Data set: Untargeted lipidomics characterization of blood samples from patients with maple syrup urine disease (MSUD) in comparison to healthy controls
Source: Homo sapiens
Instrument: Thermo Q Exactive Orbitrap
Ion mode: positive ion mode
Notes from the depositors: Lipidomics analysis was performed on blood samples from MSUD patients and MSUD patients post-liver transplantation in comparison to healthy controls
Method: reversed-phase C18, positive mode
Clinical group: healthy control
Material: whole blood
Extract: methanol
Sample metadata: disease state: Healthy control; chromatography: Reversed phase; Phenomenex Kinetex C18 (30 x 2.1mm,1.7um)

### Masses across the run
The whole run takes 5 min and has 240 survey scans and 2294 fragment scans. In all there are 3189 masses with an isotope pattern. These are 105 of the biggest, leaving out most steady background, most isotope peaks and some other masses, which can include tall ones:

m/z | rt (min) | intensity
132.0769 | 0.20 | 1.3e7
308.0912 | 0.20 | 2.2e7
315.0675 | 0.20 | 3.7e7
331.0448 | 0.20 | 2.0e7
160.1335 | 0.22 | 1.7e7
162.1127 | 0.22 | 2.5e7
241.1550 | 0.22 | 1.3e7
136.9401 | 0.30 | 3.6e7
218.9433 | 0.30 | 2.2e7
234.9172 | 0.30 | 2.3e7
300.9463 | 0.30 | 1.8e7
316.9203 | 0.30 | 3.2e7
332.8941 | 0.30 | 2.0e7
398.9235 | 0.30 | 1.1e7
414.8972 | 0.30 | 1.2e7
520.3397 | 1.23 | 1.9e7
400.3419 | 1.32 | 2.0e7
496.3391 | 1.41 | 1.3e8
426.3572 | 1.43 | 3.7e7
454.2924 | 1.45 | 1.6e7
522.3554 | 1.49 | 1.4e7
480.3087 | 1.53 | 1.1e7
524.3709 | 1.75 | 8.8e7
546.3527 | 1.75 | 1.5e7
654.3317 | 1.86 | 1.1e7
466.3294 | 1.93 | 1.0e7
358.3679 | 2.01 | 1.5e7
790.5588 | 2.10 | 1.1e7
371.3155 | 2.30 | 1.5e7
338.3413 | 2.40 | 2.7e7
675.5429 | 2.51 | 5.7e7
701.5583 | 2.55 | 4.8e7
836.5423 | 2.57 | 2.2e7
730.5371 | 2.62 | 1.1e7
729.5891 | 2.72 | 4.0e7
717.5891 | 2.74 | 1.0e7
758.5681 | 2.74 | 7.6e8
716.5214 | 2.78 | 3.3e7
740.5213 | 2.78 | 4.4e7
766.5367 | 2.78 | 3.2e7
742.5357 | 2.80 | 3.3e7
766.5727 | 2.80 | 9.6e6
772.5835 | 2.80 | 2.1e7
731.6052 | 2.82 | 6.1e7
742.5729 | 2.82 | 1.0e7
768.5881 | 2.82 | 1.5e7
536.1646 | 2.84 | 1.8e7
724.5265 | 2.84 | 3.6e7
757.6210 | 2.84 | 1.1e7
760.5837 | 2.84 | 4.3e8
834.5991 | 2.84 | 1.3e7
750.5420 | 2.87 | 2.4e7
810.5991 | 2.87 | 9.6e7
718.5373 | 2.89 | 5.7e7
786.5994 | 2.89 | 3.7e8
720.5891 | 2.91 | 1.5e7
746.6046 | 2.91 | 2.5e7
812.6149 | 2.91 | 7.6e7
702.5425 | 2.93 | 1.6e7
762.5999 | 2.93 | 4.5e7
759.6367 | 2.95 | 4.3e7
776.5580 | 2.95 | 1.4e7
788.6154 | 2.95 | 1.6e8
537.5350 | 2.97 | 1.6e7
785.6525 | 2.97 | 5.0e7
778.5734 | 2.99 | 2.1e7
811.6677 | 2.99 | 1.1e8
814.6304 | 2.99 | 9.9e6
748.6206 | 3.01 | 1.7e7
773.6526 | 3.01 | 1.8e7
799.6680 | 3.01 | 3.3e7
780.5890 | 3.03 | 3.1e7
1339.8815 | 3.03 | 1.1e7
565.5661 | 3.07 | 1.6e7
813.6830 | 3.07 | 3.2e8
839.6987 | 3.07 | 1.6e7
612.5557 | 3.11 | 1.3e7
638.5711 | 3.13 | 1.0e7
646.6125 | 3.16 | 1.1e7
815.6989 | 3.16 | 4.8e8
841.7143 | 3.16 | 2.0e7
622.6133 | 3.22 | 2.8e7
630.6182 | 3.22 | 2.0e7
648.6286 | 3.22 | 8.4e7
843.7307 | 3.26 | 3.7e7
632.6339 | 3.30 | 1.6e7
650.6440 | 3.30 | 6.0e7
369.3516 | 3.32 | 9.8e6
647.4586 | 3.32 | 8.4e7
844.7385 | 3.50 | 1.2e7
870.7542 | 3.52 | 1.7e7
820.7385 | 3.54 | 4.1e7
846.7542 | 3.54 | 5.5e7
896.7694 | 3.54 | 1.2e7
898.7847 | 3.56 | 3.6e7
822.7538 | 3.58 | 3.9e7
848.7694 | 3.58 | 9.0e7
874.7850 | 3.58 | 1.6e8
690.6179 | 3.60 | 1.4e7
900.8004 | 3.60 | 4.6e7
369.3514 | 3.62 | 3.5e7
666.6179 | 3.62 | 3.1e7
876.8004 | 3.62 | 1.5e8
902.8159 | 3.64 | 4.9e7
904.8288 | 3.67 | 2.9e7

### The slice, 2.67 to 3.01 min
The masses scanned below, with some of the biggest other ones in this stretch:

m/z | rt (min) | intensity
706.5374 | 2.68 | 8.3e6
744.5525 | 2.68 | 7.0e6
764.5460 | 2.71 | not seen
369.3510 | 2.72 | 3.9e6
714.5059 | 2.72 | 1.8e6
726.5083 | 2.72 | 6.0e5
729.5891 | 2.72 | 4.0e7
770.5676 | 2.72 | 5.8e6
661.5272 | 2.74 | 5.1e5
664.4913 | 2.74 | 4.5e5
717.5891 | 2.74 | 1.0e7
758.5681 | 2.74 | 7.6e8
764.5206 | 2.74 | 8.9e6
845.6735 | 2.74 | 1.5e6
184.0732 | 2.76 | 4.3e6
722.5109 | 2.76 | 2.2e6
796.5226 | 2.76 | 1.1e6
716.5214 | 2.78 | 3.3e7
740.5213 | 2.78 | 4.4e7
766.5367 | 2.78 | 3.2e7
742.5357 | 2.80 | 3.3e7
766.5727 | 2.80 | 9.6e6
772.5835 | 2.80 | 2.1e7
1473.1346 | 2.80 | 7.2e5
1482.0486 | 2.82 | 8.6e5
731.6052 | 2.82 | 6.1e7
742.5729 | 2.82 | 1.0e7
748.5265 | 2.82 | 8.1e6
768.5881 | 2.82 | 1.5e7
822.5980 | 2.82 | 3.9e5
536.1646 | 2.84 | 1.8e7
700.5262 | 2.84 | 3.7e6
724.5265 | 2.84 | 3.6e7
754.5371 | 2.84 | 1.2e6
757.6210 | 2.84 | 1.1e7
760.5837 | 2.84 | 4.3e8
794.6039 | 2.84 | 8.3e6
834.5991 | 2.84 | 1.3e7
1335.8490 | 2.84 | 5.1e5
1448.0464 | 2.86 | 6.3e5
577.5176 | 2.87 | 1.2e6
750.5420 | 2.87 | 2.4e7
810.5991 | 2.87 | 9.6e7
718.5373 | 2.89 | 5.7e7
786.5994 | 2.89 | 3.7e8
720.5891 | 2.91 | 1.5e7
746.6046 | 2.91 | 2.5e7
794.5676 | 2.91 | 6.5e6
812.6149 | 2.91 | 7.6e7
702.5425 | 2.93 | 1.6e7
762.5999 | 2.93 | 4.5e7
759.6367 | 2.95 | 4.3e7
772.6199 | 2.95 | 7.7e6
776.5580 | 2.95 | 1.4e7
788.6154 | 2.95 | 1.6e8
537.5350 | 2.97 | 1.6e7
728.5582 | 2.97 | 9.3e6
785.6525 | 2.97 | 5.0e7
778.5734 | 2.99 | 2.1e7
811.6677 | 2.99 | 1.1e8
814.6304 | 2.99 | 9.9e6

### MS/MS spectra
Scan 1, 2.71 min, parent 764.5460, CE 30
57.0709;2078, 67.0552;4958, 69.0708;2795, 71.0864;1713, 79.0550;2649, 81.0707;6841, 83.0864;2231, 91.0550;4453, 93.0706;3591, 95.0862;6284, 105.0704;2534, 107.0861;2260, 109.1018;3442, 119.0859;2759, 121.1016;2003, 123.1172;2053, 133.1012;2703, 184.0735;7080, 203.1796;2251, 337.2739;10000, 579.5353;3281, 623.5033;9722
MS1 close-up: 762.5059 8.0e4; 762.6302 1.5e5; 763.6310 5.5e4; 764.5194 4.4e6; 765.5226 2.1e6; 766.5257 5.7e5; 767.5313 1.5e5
PS 34:0, C40H78NO10P, [M+H]+; phosphatidylserine by its class-specific fragments. Sum composition; the individual chains are not resolved.
Assigned peaks: 623.5033 C34H72O7P+ (loss of C6H7NO3); 133.1012 C10H13+; 123.1172 C9H15+; 121.1016 C9H13+; 119.0859 C9H11+; 109.1018 C8H13+; 107.0861 C8H11+; 105.0704 C8H9+; 95.0862 C7H11+; 93.0706 C7H9+; 91.0550 C7H7+; 83.0864 C6H11+; 81.0707 C6H9+; 79.0550 C6H7+; 71.0864 C5H11+; 69.0708 C5H9+; 67.0552 C5H7+; 57.0709 C4H9+

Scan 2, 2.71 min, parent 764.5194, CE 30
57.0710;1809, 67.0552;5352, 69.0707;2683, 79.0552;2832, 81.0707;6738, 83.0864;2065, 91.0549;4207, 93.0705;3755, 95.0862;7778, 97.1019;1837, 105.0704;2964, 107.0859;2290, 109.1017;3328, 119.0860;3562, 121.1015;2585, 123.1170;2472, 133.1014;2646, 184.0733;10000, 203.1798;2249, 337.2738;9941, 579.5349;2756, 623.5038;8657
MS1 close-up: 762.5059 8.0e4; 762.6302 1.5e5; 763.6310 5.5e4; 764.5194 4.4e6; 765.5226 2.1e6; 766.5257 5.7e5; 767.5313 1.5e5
Composition C43H75NO8P+; not identified further. Likely class: Glycerophospholipids.
Assigned peaks: 203.1798 C15H23+; 133.1014 C10H13+; 123.1170 C9H15+; 121.1015 C9H13+; 119.0860 C9H11+; 109.1017 C8H13+; 107.0859 C8H11+; 105.0704 C8H9+; 97.1019 C7H13+; 95.0862 C7H11+; 93.0705 C7H9+; 91.0549 C7H7+; 83.0864 C6H11+; 81.0707 C6H9+; 79.0552 C6H7+; 69.0707 C5H9+; 67.0552 C5H7+; 57.0710 C4H9+

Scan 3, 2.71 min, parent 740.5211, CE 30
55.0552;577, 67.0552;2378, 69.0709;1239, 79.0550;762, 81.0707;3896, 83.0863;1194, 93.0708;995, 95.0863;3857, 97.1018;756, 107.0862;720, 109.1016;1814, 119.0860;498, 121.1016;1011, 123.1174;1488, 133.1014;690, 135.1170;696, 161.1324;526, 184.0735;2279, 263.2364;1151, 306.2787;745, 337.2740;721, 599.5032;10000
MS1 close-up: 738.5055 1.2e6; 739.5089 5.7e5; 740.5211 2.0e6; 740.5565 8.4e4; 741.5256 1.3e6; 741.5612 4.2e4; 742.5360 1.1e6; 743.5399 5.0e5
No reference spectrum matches. No confident formula.

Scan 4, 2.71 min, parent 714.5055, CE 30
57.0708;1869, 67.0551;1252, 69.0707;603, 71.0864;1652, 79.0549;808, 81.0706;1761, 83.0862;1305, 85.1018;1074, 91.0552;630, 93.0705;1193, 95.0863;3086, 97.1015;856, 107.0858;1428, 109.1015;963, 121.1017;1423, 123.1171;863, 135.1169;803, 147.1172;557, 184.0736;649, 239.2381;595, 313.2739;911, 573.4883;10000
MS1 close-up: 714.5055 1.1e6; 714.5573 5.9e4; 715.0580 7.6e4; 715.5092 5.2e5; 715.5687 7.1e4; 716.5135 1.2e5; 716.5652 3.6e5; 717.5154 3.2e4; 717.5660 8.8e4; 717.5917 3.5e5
Composition C39H73NO8P+; not identified further. Likely class: Glycerophospholipids.
Assigned peaks: 239.2381 C16H31O+; 184.0736 C5H15NO4P+; 147.1172 C11H15+; 135.1169 C10H15+; 123.1171 C9H15+; 121.1017 C9H13+; 109.1015 C8H13+; 107.0858 C8H11+; 97.1015 C7H13+; 95.0863 C7H11+; 93.0705 C7H9+; 91.0552 C7H7+; 85.1018 C6H13+; 83.0862 C6H11+; 81.0706 C6H9+; 79.0549 C6H7+; 71.0864 C5H11+; 69.0707 C5H9+; 67.0551 C5H7+; 57.0708 C4H9+

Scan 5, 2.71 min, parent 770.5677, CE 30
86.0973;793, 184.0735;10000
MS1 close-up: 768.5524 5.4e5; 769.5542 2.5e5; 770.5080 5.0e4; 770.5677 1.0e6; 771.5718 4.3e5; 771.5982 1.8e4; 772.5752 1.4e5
C43H81NO8P+; most likely C43H80NO8P as [M+H]+. No structure assigned. Likely class: Glycerophospholipids.
Assigned peaks: 184.0735 C5H15NO4P+; 86.0973 C5H12N+

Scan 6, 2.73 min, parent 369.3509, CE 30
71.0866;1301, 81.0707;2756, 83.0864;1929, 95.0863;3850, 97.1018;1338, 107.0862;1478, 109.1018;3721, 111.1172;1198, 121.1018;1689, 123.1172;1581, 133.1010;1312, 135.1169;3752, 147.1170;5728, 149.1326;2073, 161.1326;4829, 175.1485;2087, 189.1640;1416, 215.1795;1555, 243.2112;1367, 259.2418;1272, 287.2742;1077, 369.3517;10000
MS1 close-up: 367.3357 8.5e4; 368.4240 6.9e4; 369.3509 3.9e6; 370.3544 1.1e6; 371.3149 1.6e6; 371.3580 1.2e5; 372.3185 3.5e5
Composition C27H45+; not identified further. Possibly formed in the source.
Assigned peaks: 369.3517 C27H45+ precursor; 287.2742 C21H35+ (loss of C6H10); 243.2112 C18H27+ (loss of C9H18); 189.1640 C14H21+ (loss of C13H24); 175.1485 C13H19+ (loss of C14H26); 161.1326 C12H17+; 149.1326 C11H17+; 147.1170 C11H15+; 135.1169 C10H15+; 133.1010 C10H13+; 123.1172 C9H15+; 121.1018 C9H13+; 111.1172 C8H15+; 109.1018 C8H13+; 107.0862 C8H11+; 97.1018 C7H13+; 95.0863 C7H11+; 83.0864 C6H11+; 81.0707 C6H9+; 71.0866 C5H11+

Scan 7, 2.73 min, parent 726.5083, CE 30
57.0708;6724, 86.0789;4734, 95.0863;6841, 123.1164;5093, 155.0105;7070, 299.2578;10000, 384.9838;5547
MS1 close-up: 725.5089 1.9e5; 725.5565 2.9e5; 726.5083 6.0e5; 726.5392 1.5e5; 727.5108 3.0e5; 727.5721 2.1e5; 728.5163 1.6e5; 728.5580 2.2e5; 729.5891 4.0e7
Ion formula probably C40H73NO8P+. A better scan would help confirm this.

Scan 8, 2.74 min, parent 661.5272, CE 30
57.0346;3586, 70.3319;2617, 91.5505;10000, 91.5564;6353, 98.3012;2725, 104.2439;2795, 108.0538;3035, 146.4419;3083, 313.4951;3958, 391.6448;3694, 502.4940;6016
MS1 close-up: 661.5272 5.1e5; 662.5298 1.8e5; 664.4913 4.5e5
Ion formula probably C36H74N2O6P+. Some main peaks are unassigned, so the spectrum may be mixed.

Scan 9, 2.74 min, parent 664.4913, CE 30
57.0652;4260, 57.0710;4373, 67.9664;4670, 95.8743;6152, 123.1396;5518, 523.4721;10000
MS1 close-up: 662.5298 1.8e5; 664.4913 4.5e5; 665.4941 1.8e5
Level 3: PE 30:0 | C35H70NO8P | [M+H]+.
Assigned peaks: 57.0710 C4H9+

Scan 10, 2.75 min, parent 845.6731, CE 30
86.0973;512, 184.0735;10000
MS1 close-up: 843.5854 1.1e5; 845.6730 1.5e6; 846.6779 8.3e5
C47H94N2O8P+; most likely C47H90NO8P as [M+NH4]+. No structure assigned. A better scan would help confirm this.
Assigned peaks: 184.0735 C5H15NO4P+; 86.0973 C5H12N+

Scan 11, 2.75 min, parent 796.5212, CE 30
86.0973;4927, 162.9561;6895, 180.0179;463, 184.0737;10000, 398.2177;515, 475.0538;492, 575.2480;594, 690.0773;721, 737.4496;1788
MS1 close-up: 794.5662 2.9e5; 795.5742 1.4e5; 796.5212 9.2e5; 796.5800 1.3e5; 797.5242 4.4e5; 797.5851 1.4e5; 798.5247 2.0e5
A weak lead: PC 34:2, C42H80NO8P, [M+K]+. Another ion of the same compound would help confirm this.
Assigned peaks: 162.9561 C2H5KO4P+; 86.0973 C5H12N+

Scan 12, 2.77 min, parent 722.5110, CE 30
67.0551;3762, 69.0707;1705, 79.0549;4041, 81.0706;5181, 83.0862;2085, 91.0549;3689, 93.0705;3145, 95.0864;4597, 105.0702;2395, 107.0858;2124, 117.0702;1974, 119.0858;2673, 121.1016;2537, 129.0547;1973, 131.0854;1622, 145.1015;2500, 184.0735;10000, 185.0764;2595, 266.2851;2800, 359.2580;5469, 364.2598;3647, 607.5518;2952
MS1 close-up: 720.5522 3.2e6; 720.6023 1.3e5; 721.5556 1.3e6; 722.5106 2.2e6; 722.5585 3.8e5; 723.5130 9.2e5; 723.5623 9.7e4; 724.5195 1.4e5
Composition C41H73NO7P+; not identified further. Likely class: Glycerophospholipids. A better scan would help confirm this.
Assigned peaks: 266.2851 C18H36N+; 184.0735 C5H15NO4P+; 145.1015 C11H13+; 131.0854 C10H11+; 129.0547 C6H9O3+; 121.1016 C9H13+; 119.0858 C9H11+; 117.0702 C9H9+; 107.0858 C8H11+; 105.0702 C8H9+; 95.0864 C7H11+; 93.0705 C7H9+; 91.0549 C7H7+; 83.0862 C6H11+; 81.0706 C6H9+; 79.0549 C6H7+; 69.0707 C5H9+; 67.0551 C5H7+

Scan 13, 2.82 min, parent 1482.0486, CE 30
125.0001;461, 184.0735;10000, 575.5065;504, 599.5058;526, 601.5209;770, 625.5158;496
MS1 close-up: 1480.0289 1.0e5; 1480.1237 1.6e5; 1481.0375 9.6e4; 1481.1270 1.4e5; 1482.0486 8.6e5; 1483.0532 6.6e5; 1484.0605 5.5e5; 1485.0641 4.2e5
Likely the lipid PC 32:2 (C40H76NO8P, [2M+Na]+). Another ion of the same compound would help confirm this.

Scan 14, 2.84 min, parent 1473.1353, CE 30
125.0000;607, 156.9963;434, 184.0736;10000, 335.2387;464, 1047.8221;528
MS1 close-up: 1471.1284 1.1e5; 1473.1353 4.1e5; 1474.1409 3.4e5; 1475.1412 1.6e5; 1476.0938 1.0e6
A weak lead: PE O-36:3, C41H78NO7P, [2M+NH4]+. Another ion of the same compound would help confirm this.
Assigned peaks: 125.0000 C2H6O4P+

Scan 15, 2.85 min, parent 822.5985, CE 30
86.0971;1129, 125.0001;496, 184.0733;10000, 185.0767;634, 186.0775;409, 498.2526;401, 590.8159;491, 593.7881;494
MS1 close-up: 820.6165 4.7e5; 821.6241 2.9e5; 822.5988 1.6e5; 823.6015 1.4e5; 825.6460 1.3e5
Ion formula probably C45H86NNaO8P+. Another ion of the same compound would help confirm this.
Assigned peaks: 86.0971 C5H12N+

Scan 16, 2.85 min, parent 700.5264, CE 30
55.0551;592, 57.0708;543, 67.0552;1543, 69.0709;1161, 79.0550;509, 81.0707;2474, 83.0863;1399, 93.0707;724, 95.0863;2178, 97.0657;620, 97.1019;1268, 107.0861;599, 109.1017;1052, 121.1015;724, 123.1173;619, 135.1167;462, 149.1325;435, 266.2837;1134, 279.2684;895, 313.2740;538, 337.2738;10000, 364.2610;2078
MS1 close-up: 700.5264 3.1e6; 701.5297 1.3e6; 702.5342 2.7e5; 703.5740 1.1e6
Composition C39H75NO7P+; not identified further.

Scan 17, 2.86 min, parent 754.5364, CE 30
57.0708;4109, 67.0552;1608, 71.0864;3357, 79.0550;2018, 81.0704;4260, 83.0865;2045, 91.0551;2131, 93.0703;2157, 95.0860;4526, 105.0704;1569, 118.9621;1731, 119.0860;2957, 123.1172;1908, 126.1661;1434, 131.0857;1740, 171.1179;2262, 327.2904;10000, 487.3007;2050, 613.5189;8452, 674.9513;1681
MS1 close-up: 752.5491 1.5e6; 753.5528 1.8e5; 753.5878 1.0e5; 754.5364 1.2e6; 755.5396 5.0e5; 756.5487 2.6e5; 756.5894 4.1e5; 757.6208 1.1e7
[M+H]+ of PE 37:4, C42H76NO8P (rule-based lipid annotation).
Assigned peaks: 327.2904 C20H39O3+; 171.1179 C13H15+; 131.0857 C10H11+; 123.1172 C9H15+; 119.0860 C9H11+; 105.0704 C8H9+; 95.0860 C7H11+; 93.0703 C7H9+; 91.0551 C7H7+; 83.0865 C6H11+; 81.0704 C6H9+; 79.0550 C6H7+; 71.0864 C5H11+; 67.0552 C5H7+; 57.0708 C4H9+

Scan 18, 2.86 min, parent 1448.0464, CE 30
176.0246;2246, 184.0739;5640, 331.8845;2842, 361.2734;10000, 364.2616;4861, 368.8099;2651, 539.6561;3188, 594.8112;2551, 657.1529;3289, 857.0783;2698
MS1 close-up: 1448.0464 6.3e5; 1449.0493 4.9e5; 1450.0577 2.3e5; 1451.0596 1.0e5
Composition C82H149N2O14P2+; not identified further. Another ion of the same compound would help confirm this.

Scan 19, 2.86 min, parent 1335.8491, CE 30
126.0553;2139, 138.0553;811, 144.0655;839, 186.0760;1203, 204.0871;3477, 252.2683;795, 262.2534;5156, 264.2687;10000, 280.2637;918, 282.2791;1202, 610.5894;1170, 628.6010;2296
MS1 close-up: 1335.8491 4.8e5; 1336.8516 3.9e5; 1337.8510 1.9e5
Ion formula probably C68H123N2O23+. Another ion of the same compound would help confirm this.

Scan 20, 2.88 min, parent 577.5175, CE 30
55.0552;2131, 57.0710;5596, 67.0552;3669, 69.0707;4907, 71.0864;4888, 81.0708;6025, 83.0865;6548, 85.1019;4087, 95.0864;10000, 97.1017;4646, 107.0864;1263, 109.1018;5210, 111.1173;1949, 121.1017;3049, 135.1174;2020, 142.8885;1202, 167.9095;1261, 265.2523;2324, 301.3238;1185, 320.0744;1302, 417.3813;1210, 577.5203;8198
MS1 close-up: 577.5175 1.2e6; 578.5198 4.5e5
Composition C37H69O4+; not identified further. Likely class: Glycerolipids.
Assigned peaks: 577.5203 C37H69O4+ precursor; 135.1174 C10H15+; 121.1017 C9H13+; 111.1173 C8H15+; 109.1018 C8H13+; 107.0864 C8H11+; 97.1017 C7H13+; 95.0864 C7H11+; 85.1019 C6H13+; 83.0865 C6H11+; 81.0708 C6H9+; 71.0864 C5H11+; 69.0707 C5H9+; 67.0552 C5H7+; 57.0710 C4H9+; 55.0552 C4H7+

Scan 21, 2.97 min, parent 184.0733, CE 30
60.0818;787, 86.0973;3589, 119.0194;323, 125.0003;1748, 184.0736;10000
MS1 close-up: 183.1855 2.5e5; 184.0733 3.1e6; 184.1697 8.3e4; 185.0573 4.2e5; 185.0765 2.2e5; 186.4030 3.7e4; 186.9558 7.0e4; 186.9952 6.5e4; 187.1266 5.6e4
Composition C5H15NO4P+; not identified further. Possibly formed in the source.
Assigned peaks: 184.0736 C5H15NO4P+ precursor; 125.0003 C2H6O4P+ (loss of C3H9N); 86.0973 C5H12N+ (loss of H3PO4); 60.0818 C3H10N+ (loss of C2H5O4P)

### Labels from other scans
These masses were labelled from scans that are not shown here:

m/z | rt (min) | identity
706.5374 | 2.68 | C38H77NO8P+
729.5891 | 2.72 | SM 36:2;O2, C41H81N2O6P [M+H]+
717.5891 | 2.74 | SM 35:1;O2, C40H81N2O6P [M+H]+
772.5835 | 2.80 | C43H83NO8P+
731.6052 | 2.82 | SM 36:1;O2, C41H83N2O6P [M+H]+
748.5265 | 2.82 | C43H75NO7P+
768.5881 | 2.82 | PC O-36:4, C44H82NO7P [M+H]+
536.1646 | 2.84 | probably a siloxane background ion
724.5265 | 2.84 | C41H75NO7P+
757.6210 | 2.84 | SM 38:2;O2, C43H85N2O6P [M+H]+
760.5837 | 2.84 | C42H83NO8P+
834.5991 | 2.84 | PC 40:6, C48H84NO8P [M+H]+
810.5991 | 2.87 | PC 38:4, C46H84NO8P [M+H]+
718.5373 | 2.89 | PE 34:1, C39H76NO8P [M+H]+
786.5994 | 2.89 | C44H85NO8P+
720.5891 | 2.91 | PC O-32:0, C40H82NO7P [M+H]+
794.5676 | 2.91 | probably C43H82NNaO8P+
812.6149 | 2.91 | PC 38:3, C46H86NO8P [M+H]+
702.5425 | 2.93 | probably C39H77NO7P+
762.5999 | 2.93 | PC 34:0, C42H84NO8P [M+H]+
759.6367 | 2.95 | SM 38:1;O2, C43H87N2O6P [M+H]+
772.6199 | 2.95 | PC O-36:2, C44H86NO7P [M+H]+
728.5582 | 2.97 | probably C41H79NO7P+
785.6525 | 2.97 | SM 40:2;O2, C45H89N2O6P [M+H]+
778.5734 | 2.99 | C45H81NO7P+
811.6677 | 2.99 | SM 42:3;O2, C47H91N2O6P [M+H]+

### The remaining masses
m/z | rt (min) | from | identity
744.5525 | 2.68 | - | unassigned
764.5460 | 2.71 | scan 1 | PS 34:0, C40H78NO10P [M+H]+ (not in the survey scan, so doubtful)
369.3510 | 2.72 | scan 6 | C27H45+
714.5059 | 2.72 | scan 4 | C39H73NO8P+
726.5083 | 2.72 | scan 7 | tentatively C40H73NO8P+
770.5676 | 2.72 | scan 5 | probably C43H80NO8P [M+H]+
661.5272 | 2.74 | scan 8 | tentatively C36H74N2O6P+ (the spectrum may be mixed)
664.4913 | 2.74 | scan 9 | PE 30:0, C35H70NO8P [M+H]+
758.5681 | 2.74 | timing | probably [M+H]+ of the molecule that gives 796.5226 (tentatively PC 34:2)
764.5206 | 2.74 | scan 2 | C43H75NO8P+
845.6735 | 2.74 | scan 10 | probably C47H90NO8P [M+NH4]+
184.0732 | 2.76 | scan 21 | C5H15NO4P+
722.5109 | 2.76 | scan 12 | probably C41H73NO7P+
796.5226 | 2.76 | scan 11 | tentatively PC 34:2, C42H80NO8P [M+K]+
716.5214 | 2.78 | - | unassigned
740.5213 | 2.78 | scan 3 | unassigned
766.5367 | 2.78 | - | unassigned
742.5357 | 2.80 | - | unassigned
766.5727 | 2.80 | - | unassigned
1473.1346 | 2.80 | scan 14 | tentatively PE O-36:3, C41H78NO7P [2M+NH4]+
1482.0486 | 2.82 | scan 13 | likely PC 32:2, C40H76NO8P [2M+Na]+
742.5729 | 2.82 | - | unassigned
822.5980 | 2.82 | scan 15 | tentatively C45H86NNaO8P+
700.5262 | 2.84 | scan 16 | probably C39H75NO7P+
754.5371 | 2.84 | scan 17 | PE 37:4, C42H76NO8P [M+H]+
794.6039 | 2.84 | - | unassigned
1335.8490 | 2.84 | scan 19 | tentatively C68H123N2O23+
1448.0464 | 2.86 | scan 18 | probably C82H149N2O14P2+
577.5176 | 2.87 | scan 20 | C37H69O4+
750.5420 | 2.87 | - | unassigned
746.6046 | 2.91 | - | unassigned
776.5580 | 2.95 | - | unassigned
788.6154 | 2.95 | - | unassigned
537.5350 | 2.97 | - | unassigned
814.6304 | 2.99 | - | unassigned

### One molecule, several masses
- At 2.76 min, 2 masses probably come from one molecule, tentatively PC 34:2 (C42H80NO8P): 796.5226 [M+K]+ and 758.5681 [M+H]+.